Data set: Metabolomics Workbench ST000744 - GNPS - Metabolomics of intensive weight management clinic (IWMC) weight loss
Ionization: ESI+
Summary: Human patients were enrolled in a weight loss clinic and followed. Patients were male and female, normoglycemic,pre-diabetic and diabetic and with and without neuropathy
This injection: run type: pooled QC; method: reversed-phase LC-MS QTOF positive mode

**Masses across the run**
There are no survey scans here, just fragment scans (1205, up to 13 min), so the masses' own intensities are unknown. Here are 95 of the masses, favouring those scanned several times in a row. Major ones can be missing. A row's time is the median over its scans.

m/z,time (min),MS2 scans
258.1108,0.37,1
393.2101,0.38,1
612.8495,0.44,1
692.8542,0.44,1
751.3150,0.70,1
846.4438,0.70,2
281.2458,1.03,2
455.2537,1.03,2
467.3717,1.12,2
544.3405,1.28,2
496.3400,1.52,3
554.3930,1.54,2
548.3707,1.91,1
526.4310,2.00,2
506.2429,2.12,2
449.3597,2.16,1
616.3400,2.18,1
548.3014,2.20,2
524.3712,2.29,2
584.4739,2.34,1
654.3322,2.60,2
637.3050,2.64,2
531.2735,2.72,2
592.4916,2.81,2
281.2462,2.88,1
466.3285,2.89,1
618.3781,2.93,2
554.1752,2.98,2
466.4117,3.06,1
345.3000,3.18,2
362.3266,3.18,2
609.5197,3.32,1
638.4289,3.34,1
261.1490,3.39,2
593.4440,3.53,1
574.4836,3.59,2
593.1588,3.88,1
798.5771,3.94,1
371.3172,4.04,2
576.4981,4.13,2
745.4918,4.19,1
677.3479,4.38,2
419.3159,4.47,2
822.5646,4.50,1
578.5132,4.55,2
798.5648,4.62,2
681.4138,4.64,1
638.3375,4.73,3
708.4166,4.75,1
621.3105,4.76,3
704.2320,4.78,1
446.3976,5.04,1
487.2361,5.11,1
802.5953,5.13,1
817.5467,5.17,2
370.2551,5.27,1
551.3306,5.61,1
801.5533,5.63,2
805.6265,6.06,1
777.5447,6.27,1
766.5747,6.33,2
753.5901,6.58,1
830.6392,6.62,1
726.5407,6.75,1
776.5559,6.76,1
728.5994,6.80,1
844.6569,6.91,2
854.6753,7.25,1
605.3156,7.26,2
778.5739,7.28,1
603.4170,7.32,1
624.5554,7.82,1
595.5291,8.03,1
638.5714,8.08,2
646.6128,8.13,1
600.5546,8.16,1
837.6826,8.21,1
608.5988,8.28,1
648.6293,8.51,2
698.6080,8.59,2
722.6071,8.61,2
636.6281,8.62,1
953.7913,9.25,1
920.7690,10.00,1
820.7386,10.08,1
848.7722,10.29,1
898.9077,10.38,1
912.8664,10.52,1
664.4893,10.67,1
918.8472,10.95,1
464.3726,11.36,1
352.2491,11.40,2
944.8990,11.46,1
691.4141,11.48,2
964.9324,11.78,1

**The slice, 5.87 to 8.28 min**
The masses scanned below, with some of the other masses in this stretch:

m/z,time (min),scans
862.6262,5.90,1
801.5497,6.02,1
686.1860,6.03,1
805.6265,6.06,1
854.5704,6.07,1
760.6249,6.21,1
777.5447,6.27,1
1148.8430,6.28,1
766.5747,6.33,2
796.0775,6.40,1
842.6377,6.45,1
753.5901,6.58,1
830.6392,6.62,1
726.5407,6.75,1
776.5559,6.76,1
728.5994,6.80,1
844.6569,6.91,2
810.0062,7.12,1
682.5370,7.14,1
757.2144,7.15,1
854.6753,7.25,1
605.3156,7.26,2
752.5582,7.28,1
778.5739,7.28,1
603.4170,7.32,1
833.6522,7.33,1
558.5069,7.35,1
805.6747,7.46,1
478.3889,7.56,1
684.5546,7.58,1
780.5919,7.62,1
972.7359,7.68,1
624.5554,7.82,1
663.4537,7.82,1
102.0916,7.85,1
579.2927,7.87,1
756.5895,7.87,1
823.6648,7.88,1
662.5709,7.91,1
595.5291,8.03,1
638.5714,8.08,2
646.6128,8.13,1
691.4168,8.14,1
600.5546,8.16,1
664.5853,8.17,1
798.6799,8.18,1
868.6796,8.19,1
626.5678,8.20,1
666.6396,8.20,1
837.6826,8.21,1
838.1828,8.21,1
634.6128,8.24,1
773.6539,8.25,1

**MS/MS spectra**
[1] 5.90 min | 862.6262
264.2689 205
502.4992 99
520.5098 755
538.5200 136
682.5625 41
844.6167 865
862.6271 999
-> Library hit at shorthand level: Hex2Cer 18:1;O2/16:0 | C46H87NO13 | [M+H]+.
Peak assignments:
- 264.2689: C18H34N+
- 502.4992: C34H64NO+
- 520.5098: C34H66NO2+
- 538.5200: C34H68NO3+
- 682.5625: C40H76NO7+ (loss of C6H12O6)
- 844.6167: C46H86NO12+ (loss of H2O)
- 862.6271: precursor

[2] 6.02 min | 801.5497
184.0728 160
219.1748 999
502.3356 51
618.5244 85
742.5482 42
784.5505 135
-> Tentative composition C48H73N4O6+.
Peak assignments:
- 219.1748: C15H23O+
- 742.5482: C47H72N3O4+ (loss of CHNO2)
- 784.5505: C48H72N4O5+•

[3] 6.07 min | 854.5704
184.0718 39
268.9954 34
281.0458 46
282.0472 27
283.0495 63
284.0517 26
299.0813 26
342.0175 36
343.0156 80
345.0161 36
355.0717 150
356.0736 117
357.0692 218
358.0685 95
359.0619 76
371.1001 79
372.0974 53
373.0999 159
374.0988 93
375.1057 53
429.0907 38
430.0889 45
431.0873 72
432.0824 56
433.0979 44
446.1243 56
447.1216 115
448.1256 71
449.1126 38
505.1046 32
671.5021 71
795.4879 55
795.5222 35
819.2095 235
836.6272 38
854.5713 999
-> Tentative composition C48H82NNaO8P+. This scan alone may not settle the call.

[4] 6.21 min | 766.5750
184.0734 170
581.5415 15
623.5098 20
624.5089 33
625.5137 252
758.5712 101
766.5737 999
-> [M+H]+ of PC O-36:5, C44H80NO7P (rule-based lipid annotation).
Peak assignments:
- 184.0734: C5H15NO4P+
- 624.5089: C37H71NO4P+ (loss of C7H10O3)
- 766.5737: precursor

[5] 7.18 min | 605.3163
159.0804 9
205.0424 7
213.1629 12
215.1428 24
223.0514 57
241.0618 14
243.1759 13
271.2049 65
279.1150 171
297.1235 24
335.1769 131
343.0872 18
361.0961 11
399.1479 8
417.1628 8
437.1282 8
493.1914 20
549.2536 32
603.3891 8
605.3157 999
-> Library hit: Bis (2,4-di-tert-butylphenyl) pentaerythritol diphosphite; C33H50O6P2; [M+H]+; CC(C)(C)c1ccc(OP2OCC3(CO2)COP(Oc2ccc(C(C)(C)C)cc2C(C)(C)C)OC3)c(C(C)(C)C)c1.
Peak assignments:
- 159.0804: C11H11O+
- 213.1629: C16H21+
- 215.1428: C15H19O+
- 223.0514: C11H12O3P+
- 243.1759: C17H23O+
- 271.2049: C19H27O+
- 335.1769: C19H28O3P+
- 605.3157: precursor

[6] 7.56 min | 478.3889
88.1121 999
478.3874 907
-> Tentative composition C29H52NO4+.
Peak assignments:
- 88.1121: C5H14N+
- 478.3874: precursor

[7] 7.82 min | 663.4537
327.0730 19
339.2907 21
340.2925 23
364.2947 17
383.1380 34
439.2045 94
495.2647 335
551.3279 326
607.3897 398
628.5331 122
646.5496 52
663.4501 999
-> Level 3: C42H63O4P | [M+H]+ | Tris(2,4-di-tert-butylphenyl)phosphate or isomer | CC(C)(C)c1ccc(OP(=O)(Oc2ccc(C(C)(C)C)cc2C(C)(C)C)Oc2ccc(C(C)(C)C)cc2C(C)(C)C)c(C(C)(C)C)c1. (Organic phosphoric acids and derivatives).
Peak assignments:
- 383.1380: C22H24O4P+
- 439.2045: C26H32O4P+
- 495.2647: C30H40O4P+ (loss of C12H24)
- 551.3279: C34H48O4P+ (loss of C8H16)
- 607.3897: C38H56O4P+ (loss of C4H8)
- 663.4501: precursor

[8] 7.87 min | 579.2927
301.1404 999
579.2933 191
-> Tentative composition C32H44NaO8+. This scan alone may not settle the call.
Peak assignments:
- 301.1404: C16H22NaO4+
- 579.2933: precursor

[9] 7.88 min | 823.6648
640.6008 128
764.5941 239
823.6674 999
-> Lipid SM 41:1;O2 (C46H93N2O6P, [M+Na]+); chains and positions are not fixed.
Peak assignments:
- 764.5941: C43H84NNaO6P+ (loss of C3H9N)
- 823.6674: precursor

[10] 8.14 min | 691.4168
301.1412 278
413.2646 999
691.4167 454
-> Tentative composition C40H60NaO8+. This scan alone may not settle the call.
Peak assignments:
- 413.2646: C24H38NaO4+
- 691.4167: precursor

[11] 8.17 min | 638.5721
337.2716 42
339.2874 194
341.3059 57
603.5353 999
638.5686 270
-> C39H76NO5+; most likely C39H72O5 as [M+NH4]+. No structure assigned. Class: Glycerolipids.
Peak assignments:
- 337.2716: C21H37O3+
- 339.2874: C21H39O3+
- 341.3059: C21H41O3+
- 603.5353: C39H71O4+ (loss of H2O + NH3)
- 638.5686: precursor

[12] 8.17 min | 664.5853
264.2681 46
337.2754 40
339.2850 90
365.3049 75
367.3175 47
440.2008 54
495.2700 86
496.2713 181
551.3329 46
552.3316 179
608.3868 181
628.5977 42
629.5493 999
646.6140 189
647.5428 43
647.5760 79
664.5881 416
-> C41H78NO5+; most likely C41H74O5 as [M+NH4]+. No structure assigned. Class: Glycerolipids. This scan alone may not settle the call.
Peak assignments:
- 264.2681: C18H34N+
- 365.3049: C23H41O3+
- 629.5493: C41H73O4+ (loss of H2O + NH3)
- 664.5881: precursor

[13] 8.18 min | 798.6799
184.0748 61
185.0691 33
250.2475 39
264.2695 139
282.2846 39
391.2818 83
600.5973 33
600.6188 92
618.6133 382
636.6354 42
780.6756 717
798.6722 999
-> C47H91NO8, [M+H]+: HexCer 18:1;O2/23:0 or an isomer (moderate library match).
Peak assignments:
- 264.2695: C18H34N+
- 780.6756: C47H90NO7+ (loss of H2O)
- 798.6722: precursor

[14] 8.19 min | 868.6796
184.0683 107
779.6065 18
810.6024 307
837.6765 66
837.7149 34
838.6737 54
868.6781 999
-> A weak lead: PC 40:0, C48H96NO8P, [M+Na]+.
Peak assignments:
- 810.6024: C44H86NNaO8P+ (loss of C4H10)
- 868.6781: precursor

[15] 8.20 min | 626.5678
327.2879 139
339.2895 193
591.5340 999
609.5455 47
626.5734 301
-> C38H76NO5+; most likely C38H72O5 as [M+NH4]+. No structure assigned. Class: Glycerolipids.
Peak assignments:
- 327.2879: C20H39O3+
- 339.2895: C21H39O3+
- 591.5340: C38H71O4+ (loss of H2O + NH3)
- 609.5455: C38H73O5+ (loss of NH3)
- 626.5734: precursor

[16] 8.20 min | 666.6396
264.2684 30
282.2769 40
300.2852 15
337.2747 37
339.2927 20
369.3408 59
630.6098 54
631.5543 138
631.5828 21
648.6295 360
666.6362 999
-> Likely the lipid Cer 42:1;O3 (C42H83NO4, [M+H]+). This scan alone may not settle the call.
Peak assignments:
- 264.2684: C18H34N+
- 282.2769: C18H36NO+
- 337.2747: C21H37O3+
- 648.6295: C42H82NO3+ (loss of H2O)
- 666.6362: precursor

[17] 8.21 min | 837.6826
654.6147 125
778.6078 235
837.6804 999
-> Lipid SM 42:1;O2 (C47H95N2O6P, [M+Na]+); chains and positions are not fixed.
Peak assignments:
- 778.6078: C44H86NNaO6P+ (loss of C3H9N)
- 837.6804: precursor

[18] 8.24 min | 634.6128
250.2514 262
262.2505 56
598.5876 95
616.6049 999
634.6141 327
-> C41H80NO3+; most likely C41H79NO3 as [M+H]+. No structure assigned. Class: Sphingolipids.
Peak assignments:
- 250.2514: C17H32N+
- 598.5876: C41H76NO+ (loss of 2 H2O)
- 616.6049: C41H78NO2+ (loss of H2O)
- 634.6141: precursor

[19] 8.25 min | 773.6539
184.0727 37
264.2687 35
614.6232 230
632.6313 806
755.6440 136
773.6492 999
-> A weak lead: PE-Cer 42:1;O2, C44H89N2O6P, [M+H]+.
Peak assignments:
- 184.0727: C5H15NO4P+
- 264.2687: C18H34N+
- 614.6232: C42H80NO+
- 632.6313: C42H82NO2+ (loss of C2H8NO4P)
- 755.6440: C44H88N2O5P+ (loss of H2O)
- 773.6492: precursor

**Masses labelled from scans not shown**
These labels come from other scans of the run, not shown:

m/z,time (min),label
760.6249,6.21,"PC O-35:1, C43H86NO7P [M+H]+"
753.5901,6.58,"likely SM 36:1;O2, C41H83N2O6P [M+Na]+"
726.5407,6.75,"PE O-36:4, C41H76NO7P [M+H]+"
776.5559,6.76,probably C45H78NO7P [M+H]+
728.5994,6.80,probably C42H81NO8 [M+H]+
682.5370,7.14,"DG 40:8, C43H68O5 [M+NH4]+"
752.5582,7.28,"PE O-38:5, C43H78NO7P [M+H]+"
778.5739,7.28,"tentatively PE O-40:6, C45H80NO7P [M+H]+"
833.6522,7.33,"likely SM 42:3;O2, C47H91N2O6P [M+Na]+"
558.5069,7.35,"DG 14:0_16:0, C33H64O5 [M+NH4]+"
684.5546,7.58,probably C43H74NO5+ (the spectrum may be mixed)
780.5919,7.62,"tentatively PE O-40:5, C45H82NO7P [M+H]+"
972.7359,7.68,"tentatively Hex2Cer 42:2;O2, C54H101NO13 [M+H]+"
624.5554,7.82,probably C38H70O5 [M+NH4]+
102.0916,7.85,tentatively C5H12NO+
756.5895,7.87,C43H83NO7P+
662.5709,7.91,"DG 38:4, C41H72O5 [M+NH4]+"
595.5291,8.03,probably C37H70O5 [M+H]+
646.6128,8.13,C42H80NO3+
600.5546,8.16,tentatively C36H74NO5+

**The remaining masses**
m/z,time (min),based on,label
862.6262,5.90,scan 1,"putatively Hex2Cer 18:1;O2/16:0, C46H87NO13 [M+H]+"
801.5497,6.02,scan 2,tentatively C48H73N4O6+
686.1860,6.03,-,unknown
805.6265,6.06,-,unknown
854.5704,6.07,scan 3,tentatively C48H82NNaO8P+
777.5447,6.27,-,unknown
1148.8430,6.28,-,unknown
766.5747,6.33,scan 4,"PC O-36:5, C44H80NO7P [M+H]+"
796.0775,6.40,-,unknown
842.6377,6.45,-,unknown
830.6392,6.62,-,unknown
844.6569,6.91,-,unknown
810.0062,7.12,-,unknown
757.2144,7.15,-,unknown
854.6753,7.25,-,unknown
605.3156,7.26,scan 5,"putatively Bis (2,4-di-tert-butylphenyl) pentaerythritol diphosphite, C33H50O6P2 [M+H]+, usually a lab contaminant"
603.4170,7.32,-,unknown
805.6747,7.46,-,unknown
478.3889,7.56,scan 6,tentatively C29H52NO4+
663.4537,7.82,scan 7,"tentatively Tris(2,4-di-tert-butylphenyl)phosphate or an isomer, C42H63O4P [M+H]+, usually a lab contaminant"
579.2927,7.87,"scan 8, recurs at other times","tentatively C32H44NaO8+ (perhaps background, or a peak's tail)"
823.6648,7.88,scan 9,"SM 41:1;O2, C46H93N2O6P [M+Na]+"
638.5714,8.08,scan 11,probably C39H72O5 [M+NH4]+
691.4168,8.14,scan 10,tentatively C40H60NaO8+
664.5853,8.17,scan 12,probably C41H74O5 [M+NH4]+
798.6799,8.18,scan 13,"tentatively HexCer 18:1;O2/23:0 or an isomer, C47H91NO8 [M+H]+"
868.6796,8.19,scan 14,"tentatively PC 40:0, C48H96NO8P [M+Na]+"
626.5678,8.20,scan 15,probably C38H72O5 [M+NH4]+
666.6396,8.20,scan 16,"likely Cer 42:1;O3, C42H83NO4 [M+H]+"
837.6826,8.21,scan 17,"SM 42:1;O2, C47H95N2O6P [M+Na]+"
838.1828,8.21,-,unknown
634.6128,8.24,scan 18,probably C41H79NO3 [M+H]+
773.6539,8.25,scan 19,"tentatively PE-Cer 42:1;O2, C44H89N2O6P [M+H]+"